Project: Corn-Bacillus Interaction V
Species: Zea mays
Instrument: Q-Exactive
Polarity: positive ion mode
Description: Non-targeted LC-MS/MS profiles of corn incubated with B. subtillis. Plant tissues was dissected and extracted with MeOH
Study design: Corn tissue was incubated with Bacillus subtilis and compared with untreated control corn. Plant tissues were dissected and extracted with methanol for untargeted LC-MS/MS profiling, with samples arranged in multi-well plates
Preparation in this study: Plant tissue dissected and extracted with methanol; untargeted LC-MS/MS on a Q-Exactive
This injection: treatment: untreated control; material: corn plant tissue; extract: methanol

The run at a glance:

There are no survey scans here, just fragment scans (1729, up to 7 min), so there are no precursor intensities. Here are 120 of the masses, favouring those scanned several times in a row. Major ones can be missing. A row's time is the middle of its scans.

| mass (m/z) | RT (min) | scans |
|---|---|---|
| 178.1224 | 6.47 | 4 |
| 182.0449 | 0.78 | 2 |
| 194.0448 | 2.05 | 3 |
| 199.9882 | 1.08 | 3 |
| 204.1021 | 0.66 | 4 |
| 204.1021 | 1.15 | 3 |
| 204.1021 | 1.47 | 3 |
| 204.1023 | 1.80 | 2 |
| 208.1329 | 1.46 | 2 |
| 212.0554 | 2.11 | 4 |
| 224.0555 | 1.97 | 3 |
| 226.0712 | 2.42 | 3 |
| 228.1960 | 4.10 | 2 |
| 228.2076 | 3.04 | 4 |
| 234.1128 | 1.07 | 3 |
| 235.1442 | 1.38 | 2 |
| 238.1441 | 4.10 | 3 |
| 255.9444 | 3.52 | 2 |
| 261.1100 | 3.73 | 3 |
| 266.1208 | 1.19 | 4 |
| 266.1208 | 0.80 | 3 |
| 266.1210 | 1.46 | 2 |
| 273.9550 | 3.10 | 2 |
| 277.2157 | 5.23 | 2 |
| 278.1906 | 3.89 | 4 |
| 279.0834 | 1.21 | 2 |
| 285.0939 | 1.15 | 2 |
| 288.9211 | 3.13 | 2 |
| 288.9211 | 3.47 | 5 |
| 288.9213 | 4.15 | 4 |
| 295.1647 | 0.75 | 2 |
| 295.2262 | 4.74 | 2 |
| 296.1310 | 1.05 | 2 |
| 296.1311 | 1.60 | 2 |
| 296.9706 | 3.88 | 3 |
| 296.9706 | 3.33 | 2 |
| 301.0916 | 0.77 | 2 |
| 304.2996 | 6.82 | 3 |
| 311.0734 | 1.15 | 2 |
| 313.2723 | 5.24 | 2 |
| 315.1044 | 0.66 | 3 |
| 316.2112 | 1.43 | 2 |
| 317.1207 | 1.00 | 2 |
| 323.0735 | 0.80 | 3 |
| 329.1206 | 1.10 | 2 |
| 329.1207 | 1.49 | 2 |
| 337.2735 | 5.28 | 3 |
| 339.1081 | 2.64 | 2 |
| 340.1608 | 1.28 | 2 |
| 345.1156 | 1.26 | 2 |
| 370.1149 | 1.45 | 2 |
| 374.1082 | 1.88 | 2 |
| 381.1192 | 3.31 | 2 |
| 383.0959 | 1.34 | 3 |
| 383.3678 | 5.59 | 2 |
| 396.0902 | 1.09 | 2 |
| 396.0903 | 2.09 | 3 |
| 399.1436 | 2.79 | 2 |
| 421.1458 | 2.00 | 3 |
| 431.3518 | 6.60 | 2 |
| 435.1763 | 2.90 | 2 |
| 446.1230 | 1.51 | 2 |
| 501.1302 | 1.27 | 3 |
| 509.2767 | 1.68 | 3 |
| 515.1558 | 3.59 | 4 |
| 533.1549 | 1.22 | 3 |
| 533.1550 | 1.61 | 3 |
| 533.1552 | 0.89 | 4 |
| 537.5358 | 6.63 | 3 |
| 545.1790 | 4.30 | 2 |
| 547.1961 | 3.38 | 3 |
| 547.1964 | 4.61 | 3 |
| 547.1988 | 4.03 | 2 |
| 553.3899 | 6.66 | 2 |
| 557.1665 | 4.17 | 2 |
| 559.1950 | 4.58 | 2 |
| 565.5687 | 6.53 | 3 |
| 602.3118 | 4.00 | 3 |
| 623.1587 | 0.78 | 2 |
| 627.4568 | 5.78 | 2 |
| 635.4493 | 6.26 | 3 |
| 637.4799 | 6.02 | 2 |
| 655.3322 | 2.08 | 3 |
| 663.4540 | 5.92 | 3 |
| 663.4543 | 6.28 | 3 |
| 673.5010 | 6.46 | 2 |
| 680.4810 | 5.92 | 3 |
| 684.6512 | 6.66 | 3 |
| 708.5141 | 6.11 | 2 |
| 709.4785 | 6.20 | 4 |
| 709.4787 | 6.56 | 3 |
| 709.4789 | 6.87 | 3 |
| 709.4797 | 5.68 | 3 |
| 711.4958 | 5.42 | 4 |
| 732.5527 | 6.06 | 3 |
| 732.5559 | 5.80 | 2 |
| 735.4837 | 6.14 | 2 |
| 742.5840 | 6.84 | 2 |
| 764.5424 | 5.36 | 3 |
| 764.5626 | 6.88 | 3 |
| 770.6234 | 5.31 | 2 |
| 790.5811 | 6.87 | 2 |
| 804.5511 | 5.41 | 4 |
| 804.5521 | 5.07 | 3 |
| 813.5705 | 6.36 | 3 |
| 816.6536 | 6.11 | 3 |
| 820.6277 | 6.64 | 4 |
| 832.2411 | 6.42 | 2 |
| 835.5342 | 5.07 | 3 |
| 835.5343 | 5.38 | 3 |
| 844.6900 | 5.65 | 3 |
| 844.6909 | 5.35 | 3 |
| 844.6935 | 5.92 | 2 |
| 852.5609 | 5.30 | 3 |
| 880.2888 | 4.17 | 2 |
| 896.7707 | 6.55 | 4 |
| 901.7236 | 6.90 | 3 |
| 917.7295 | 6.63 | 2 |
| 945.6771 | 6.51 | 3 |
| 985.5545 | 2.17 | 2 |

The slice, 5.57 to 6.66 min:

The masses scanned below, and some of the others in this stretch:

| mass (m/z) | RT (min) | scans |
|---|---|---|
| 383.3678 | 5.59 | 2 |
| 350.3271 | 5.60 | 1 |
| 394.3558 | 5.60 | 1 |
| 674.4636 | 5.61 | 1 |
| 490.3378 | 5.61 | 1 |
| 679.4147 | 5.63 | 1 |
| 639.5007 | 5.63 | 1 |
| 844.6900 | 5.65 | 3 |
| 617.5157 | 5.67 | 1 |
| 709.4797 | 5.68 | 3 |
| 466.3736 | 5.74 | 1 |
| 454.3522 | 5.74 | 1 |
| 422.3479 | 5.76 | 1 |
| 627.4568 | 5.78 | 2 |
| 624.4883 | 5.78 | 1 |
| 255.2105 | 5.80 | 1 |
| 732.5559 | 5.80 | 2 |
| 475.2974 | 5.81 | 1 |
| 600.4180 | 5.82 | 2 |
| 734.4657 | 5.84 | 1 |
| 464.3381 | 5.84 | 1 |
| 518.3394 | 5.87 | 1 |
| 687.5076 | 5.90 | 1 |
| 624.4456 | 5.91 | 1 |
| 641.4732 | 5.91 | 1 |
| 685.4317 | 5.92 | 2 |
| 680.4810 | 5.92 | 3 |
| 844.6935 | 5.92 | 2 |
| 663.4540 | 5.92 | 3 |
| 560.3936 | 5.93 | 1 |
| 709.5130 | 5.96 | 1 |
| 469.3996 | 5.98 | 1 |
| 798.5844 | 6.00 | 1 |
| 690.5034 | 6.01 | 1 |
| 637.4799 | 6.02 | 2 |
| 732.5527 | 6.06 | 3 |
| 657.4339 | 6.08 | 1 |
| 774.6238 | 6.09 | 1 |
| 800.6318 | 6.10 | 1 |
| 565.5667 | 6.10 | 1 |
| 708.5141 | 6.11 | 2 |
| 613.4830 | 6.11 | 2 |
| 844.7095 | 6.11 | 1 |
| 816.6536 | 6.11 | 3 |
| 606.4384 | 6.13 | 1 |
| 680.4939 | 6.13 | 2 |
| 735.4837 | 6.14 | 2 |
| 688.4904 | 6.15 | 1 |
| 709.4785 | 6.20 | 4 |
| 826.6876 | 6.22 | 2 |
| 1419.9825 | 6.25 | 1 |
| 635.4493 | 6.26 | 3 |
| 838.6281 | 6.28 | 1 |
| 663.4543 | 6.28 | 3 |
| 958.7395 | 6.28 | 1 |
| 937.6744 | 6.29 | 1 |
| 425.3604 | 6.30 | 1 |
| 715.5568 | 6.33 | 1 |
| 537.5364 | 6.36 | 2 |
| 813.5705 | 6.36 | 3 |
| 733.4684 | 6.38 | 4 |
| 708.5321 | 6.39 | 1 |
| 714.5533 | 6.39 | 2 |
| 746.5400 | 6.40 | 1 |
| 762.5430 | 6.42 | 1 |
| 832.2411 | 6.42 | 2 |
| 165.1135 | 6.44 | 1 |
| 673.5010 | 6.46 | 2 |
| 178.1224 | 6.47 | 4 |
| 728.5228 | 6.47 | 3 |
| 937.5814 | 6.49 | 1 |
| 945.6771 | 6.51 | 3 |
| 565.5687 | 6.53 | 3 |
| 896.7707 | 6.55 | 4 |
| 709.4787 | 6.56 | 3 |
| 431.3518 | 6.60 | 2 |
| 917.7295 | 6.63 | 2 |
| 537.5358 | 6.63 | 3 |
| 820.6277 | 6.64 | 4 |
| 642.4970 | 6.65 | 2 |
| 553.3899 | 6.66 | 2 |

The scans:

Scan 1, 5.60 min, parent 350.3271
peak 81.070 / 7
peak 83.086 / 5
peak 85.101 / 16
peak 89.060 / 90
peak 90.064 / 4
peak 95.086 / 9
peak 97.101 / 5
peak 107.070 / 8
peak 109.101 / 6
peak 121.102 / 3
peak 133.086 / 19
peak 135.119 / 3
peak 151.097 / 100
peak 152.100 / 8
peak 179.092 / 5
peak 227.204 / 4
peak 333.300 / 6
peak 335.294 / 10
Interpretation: [M+NH4]+ of C19H40O4; a weak lead is 2-[2-(2-tridecoxyethoxy)ethoxy]ethanol, CCCCCCCCCCCCCOCCOCCOCCO or something close to it. Class: Organooxygen compounds.

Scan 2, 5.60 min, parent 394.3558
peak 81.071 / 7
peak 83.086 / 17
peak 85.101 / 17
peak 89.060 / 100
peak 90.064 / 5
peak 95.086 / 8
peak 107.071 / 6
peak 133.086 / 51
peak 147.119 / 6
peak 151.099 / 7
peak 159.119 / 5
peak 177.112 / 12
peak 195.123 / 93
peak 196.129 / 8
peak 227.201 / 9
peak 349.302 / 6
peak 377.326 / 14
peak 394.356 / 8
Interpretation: Fragments with one fitting formula: 133.086 C6H13O3+, 89.060 C4H9O2+, 85.101 C6H13+, 83.086 C6H11+. Formula: undetermined. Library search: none.

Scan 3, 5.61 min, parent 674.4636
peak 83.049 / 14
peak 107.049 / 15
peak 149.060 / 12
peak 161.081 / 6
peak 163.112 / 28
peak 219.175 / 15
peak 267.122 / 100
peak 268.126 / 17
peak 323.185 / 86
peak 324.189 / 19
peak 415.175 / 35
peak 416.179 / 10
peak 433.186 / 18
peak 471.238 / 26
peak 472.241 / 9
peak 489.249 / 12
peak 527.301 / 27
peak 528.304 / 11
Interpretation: Likely CC(C)(C)c1cc(CCC(=O)OCC(CO)(CO)COC(=O)CCc2cc(C(C)(C)C)c(O)c(C(C)(C)C)c2)cc(C(C)(C)C)c1O (C39H60O8, [M+NH4]+). Class: Benzene and substituted derivatives.
Structure candidates for C39H60O8 [M+NH4]+, most likely first: CC(C)(C)c1cc(CCC(=O)OCC(CO)(CO)COC(=O)CCc2cc(C(C)(C)C)c(O)c(C(C)(C)C)c2)cc(C(C)(C)C)c1O (0.76) | none of these (0.24)

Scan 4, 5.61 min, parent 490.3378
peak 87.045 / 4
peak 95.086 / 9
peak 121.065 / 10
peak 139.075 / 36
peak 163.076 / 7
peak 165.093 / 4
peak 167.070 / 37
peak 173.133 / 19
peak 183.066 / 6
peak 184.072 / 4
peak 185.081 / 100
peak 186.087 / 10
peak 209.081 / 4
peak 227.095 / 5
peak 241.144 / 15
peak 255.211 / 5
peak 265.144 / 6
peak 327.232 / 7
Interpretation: C25H48NO8+; most likely C25H44O8 as [M+NH4]+. No structure assigned. Class: Carboxylic acids and derivatives.

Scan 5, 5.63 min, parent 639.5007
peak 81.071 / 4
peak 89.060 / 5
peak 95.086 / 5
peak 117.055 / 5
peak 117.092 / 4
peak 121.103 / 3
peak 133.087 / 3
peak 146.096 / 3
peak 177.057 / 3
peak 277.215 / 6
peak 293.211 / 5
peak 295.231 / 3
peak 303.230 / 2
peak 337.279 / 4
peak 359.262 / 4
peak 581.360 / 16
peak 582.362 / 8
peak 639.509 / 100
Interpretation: Fragments with one fitting formula: 146.096 C10H12N+, 117.055 C5H9O3+, 95.086 C7H11+, 89.060 C4H9O2+. Formula: undetermined. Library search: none.

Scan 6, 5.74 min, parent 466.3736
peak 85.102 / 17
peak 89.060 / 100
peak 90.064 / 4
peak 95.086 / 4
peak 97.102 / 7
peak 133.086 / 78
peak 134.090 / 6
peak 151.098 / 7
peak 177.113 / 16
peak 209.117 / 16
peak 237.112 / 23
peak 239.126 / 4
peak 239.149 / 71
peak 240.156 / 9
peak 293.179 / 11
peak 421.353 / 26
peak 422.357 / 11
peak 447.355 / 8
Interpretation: C24H52NO7+; most likely C24H48O7 as [M+NH4]+. No structure assigned. Class: Carboxylic acids and derivatives.

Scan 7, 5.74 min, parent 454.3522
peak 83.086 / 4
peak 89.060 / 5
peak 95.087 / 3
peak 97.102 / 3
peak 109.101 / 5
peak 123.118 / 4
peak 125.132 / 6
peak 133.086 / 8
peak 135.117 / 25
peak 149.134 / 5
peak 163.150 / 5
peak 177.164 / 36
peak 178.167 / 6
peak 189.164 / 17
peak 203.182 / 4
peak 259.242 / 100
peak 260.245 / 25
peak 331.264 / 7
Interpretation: C26H48NO5+; most likely C26H44O5 as [M+NH4]+. No structure assigned. Class: Prenol lipids.
Structure candidates for C26H44O5 [M+NH4]+, most likely first: CC(C)C1=CC2CCC3C(C)(C(=O)OCCOCCOCCO)CCCC3(C)C2CC1 (in silico) (0.12) | none of these (0.88)

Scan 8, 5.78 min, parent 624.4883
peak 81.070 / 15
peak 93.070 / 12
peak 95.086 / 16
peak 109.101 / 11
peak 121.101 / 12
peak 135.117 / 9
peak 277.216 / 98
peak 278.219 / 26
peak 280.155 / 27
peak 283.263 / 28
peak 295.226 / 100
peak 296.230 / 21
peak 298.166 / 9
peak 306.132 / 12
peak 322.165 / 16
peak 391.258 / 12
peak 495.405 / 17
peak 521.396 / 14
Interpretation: Fragments with one fitting formula: 121.101 C9H13+, 109.101 C8H13+, 95.086 C7H11+, 93.070 C7H9+, 81.070 C6H9+. Formula: undetermined. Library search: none.

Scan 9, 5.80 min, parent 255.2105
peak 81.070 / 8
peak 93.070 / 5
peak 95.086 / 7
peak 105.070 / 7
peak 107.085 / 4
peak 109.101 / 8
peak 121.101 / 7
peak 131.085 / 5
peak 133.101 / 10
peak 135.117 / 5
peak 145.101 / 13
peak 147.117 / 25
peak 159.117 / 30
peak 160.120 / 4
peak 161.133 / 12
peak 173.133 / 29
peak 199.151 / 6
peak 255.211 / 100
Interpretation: The ion is C19H27+. Class: Steroids and steroid derivatives.
Structure candidates for C19H30O2 [M+H-2H2O]+, most likely first: CC12C=CCC1C1C(O)CC3CC(O)CCC3(C)C1CC2 (0.10) | none of these (0.90)

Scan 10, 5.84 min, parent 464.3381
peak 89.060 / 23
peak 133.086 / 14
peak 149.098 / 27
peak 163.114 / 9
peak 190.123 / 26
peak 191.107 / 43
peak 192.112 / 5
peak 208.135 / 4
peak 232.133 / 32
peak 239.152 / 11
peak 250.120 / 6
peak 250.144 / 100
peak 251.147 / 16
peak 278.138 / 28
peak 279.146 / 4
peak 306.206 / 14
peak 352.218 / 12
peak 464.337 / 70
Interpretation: The ion is C27H46NO5+.

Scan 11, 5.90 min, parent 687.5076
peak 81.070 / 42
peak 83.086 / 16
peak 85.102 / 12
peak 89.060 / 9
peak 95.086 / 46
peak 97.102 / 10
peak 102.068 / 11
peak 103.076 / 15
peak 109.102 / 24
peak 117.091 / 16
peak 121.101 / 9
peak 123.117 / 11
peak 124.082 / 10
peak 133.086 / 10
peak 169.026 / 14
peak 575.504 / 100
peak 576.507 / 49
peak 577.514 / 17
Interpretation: Fragments with one fitting formula: 123.117 C9H15+, 117.091 C6H13O2+, 95.086 C7H11+, 83.086 C6H11+, 81.070 C6H9+. Candidate ion formulas, none certain: C37H72N2O7P+ 0.41. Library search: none.

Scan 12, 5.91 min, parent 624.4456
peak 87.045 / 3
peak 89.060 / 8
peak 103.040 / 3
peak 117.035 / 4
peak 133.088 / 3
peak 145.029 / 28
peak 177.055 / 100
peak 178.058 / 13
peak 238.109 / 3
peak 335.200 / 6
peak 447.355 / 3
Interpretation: C35H62NO8+; most likely C35H58O8 as [M+NH4]+. No structure assigned. Class: Cinnamic acids and derivatives.
Structure candidates for C35H58O8 [M+NH4]+, most likely first: COc1cc(C=CC(=O)OCC(O)COC(=O)CCCCCCCCCCCCCCCCCCCCCO)ccc1O (in silico) (0.11) | COc1cc(C=CC(=O)OCCCCCCCCCCCCCCCCCCCCCC(=O)OCC(O)CO)ccc1O (in silico) (0.05) | none of these (0.84)

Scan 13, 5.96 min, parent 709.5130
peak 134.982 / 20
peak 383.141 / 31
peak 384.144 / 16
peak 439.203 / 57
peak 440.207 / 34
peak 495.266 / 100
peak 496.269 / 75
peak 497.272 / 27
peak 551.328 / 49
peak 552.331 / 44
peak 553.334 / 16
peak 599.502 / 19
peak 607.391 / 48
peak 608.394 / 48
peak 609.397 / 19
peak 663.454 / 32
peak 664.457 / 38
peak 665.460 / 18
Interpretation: Formula: undetermined. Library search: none.

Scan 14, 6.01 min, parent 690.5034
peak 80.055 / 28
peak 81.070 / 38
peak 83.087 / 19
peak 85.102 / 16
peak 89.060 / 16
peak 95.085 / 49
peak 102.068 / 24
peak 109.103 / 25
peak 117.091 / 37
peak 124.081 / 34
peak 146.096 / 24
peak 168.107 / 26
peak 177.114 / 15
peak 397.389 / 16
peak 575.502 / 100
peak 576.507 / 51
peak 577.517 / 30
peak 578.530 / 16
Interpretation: Fragments with one fitting formula: 117.091 C6H13O2+, 95.085 C7H11+, 81.070 C6H9+. Formula: undetermined. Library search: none.

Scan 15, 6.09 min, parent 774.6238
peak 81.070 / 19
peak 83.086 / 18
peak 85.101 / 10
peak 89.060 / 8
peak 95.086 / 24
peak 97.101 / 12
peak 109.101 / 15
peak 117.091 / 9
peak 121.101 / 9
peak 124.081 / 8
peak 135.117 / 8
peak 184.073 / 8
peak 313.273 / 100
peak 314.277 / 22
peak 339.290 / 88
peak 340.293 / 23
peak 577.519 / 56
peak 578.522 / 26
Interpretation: Fragments with one fitting formula: 109.101 C8H13+, 97.101 C7H13+, 95.086 C7H11+, 83.086 C6H11+, 81.070 C6H9+. Formula: undetermined. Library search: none.

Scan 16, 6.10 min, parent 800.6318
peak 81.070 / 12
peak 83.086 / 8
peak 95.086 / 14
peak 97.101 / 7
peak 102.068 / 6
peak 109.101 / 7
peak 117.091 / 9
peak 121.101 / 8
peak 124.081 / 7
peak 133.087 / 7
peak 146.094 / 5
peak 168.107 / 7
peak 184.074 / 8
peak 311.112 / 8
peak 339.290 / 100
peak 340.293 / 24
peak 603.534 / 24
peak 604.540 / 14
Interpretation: Fragments with one fitting formula: 121.101 C9H13+, 117.091 C6H13O2+, 95.086 C7H11+, 83.086 C6H11+, 81.070 C6H9+. Formula: undetermined. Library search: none.

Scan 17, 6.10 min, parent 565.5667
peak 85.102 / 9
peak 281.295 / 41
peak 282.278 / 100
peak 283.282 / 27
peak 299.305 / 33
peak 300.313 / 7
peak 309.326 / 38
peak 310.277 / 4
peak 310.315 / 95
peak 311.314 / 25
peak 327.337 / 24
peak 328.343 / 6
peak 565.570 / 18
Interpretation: The ion is C36H73N2O2+. A better scan would help confirm this.

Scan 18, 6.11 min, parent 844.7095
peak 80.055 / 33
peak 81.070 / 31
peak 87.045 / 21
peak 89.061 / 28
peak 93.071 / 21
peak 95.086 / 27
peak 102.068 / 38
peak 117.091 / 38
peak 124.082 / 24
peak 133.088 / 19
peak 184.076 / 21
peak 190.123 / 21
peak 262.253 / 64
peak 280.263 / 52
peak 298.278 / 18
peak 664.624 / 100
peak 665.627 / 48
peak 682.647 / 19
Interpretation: Fragments with one fitting formula: 117.091 C6H13O2+, 95.086 C7H11+, 81.070 C6H9+. Formula: undetermined. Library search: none.

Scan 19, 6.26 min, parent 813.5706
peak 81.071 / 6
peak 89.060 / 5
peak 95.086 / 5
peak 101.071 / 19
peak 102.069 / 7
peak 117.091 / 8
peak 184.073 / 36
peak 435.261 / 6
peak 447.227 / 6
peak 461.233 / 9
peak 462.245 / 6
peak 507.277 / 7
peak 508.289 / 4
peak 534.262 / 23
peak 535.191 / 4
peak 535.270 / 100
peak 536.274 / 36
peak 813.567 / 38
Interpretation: Fragments with one fitting formula: 117.091 C6H13O2+, 101.071 C4H9N2O+. Formula: undetermined. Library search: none.

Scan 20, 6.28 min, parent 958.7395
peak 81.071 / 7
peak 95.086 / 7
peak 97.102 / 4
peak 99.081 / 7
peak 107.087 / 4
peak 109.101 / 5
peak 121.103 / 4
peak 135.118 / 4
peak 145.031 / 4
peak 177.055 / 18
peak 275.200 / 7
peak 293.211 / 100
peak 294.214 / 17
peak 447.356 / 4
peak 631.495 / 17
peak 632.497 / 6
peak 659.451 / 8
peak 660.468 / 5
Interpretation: Fragments with one fitting formula: 109.101 C8H13+, 99.081 C6H11O+, 95.086 C7H11+. Formula: undetermined. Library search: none.

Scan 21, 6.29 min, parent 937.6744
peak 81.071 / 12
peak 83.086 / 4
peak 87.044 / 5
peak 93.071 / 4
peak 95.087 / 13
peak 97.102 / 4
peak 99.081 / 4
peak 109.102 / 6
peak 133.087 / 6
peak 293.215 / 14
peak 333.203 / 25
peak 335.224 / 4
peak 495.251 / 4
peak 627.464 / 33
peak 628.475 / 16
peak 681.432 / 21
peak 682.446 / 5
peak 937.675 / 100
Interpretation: Fragments with one fitting formula: 99.081 C6H11O+, 87.044 C4H7O2+. Formula: undetermined. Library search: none.

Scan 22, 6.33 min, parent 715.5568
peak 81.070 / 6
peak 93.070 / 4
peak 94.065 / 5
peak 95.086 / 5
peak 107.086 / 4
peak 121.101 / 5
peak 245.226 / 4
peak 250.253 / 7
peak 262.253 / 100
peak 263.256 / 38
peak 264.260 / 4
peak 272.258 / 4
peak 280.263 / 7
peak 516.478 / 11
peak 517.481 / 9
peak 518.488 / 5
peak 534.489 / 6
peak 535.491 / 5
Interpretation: A weak lead: HexCer 34:2;O3, C40H75NO9, [M+H]+. The selected precursor is its M+1 isotope peak.

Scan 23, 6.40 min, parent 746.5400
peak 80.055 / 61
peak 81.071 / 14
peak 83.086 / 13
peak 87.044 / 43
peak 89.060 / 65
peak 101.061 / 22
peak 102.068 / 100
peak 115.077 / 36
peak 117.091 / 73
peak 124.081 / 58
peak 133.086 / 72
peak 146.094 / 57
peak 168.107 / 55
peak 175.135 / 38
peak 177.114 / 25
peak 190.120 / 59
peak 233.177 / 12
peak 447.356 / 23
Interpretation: Fragments with one fitting formula: 133.086 C6H13O3+, 117.091 C6H13O2+, 89.060 C4H9O2+, 87.044 C4H7O2+. Formula: undetermined. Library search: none.

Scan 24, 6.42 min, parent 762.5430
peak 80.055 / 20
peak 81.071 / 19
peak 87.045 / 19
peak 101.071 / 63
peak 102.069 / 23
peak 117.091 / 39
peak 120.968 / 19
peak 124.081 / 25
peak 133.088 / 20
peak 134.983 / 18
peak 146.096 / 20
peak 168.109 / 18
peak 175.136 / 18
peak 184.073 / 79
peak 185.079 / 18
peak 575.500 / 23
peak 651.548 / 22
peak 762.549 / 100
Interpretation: Level 3: PC O-36:7 | C44H76NO7P | [M+H]+.

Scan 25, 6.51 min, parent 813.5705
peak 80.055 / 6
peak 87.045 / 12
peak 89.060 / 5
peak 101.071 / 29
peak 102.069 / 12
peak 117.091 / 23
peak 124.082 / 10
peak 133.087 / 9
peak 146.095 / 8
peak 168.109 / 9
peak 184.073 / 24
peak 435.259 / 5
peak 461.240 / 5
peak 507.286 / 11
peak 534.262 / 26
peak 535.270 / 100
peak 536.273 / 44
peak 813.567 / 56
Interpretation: Fragments with one fitting formula: 117.091 C6H13O2+, 101.071 C4H9N2O+, 89.060 C4H9O2+. Formula: undetermined. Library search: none.

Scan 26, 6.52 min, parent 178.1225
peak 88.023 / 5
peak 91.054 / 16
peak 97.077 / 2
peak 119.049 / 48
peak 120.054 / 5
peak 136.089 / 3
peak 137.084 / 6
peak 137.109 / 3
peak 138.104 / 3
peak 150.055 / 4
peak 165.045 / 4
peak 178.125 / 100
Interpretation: Mass differences fit C3H9N to 119.049. Fragments with one fitting formula: 91.054 C7H7+. Candidate ion formulas, none certain: C11H16NO+ 0.52. Top candidate: [M+H]+ of C11H15NO. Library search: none.

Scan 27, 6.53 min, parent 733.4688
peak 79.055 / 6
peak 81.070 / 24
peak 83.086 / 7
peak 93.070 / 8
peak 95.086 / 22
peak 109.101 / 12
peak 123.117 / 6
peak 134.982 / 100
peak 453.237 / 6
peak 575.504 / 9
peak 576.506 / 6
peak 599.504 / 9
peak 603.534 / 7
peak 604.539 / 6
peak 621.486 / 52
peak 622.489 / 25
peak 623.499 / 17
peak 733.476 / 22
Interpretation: Fragments with one fitting formula: 109.101 C8H13+, 95.086 C7H11+, 93.070 C7H9+, 83.086 C6H11+, 81.070 C6H9+. Formula: undetermined. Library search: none.

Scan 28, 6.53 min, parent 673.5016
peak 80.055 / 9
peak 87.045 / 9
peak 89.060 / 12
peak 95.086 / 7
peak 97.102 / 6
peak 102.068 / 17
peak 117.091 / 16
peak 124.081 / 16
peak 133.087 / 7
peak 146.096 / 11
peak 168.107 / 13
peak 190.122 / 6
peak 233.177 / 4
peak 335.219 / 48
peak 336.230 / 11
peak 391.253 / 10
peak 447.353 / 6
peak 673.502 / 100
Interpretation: Ion formula probably C39H70NaO7+. This ion alone may not settle the call.

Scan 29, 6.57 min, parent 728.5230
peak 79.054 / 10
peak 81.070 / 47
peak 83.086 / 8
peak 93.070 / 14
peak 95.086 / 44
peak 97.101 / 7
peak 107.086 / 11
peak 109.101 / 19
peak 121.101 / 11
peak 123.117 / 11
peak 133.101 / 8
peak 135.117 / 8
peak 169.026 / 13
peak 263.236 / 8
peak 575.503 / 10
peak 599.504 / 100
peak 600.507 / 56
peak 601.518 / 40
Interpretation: Ion formula probably C40H75NO8P+.

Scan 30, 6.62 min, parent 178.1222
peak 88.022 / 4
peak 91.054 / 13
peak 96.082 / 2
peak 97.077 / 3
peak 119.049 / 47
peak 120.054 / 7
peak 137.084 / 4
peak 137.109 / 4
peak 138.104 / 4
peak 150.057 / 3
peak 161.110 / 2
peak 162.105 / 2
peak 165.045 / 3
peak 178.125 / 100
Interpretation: Mass differences fit C3H9N to 119.049. Fragments with one fitting formula: 91.054 C7H7+. Candidate ion formulas, none certain: C11H16NO+ 0.22. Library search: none.

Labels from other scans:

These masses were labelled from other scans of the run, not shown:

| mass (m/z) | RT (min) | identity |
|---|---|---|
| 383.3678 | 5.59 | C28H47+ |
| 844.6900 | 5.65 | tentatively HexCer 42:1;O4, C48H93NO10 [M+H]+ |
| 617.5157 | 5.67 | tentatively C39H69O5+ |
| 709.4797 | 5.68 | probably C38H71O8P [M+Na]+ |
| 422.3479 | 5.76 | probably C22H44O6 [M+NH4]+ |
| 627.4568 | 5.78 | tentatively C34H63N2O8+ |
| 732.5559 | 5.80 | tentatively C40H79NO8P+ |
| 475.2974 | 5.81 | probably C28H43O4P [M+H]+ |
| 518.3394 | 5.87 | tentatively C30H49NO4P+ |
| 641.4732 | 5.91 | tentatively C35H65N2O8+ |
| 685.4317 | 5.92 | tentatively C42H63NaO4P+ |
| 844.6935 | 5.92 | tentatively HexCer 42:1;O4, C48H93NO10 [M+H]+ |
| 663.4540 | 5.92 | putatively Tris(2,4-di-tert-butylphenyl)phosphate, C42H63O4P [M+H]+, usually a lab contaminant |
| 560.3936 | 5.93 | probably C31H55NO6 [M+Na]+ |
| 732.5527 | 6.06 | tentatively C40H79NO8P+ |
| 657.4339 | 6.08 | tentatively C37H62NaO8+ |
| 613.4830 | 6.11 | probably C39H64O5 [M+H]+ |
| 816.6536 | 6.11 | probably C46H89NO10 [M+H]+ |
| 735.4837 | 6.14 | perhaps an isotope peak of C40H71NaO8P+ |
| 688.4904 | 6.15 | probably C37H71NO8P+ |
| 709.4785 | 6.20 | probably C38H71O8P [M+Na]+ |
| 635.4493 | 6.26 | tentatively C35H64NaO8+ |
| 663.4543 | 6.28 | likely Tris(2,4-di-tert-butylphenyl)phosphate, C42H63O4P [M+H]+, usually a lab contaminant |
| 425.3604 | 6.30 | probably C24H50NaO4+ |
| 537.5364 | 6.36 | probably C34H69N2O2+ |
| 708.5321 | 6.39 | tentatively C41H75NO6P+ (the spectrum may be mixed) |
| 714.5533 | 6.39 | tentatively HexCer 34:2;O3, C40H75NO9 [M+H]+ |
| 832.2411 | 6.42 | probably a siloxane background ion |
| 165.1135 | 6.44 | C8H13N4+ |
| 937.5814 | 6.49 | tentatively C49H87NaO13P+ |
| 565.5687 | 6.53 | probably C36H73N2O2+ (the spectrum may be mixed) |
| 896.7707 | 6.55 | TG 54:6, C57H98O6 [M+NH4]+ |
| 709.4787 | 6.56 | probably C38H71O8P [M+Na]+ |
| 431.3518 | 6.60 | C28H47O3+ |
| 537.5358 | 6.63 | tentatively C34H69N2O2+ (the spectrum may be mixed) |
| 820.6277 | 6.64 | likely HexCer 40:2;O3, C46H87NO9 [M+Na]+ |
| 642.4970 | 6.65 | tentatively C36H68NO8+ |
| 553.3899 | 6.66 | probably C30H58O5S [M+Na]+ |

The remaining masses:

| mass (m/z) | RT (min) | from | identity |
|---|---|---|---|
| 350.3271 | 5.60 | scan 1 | tentatively 2-[2-(2-tridecoxyethoxy)ethoxy]ethanol or an isomer, C19H40O4 [M+NH4]+, usually a lab contaminant |
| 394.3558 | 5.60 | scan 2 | not assigned |
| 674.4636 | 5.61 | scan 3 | likely CC(C)(C)c1cc(CCC(=O)OCC(CO)(CO)COC(=O)CCc2cc(C(C)(C)C)c(O)c(C(C)(C)C)c2)cc(C(C)(C)C)c1O, C39H60O8 [M+NH4]+, usually a lab contaminant |
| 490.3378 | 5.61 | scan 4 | probably C25H44O8 [M+NH4]+ |
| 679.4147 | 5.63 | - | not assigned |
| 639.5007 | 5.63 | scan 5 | not assigned |
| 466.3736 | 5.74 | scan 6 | probably C24H48O7 [M+NH4]+ |
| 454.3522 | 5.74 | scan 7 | probably C26H44O5 [M+NH4]+ |
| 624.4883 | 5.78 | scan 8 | not assigned |
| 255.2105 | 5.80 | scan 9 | C19H27+ |
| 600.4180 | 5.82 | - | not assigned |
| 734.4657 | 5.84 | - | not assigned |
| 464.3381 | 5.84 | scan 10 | C27H46NO5+ |
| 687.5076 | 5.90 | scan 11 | not assigned |
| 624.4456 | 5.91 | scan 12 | probably C35H58O8 [M+NH4]+ |
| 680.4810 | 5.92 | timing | probably [M+NH4]+ of the molecule that gives 663.4540 (putatively Tris(2,4-di-tert-butylphenyl)phosphate), usually a lab contaminant |
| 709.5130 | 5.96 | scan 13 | not assigned |
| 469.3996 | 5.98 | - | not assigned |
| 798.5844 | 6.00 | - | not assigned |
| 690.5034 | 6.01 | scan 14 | not assigned |
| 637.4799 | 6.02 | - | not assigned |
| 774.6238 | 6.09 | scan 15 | not assigned |
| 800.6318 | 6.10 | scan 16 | not assigned |
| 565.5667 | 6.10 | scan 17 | probably C36H73N2O2+ |
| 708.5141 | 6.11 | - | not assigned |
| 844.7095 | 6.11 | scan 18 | not assigned |
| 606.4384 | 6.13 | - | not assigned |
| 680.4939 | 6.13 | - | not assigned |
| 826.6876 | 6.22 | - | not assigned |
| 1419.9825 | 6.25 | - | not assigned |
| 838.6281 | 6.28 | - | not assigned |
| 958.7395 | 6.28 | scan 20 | not assigned |
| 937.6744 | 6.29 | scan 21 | not assigned |
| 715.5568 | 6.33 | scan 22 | perhaps an isotope peak of C40H76NO9+ |
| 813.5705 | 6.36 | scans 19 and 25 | not assigned |
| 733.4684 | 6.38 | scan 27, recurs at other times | not assigned (perhaps background, or a peak's tail) |
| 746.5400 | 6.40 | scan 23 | not assigned |
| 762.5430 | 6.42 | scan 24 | PC O-36:7, C44H76NO7P [M+H]+ |
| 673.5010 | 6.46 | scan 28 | tentatively C39H70NaO7+ |
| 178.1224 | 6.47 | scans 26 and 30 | not assigned |
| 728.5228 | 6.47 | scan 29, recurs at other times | tentatively C40H75NO8P+ (perhaps background, or a peak's tail) |
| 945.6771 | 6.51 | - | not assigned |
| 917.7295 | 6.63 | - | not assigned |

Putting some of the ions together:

- At 5.92 min, 2 masses probably come from one molecule, putatively Tris(2,4-di-tert-butylphenyl)phosphate (C42H63O4P), usually a lab contaminant: 663.4540 [M+H]+ and 680.4810 [M+NH4]+.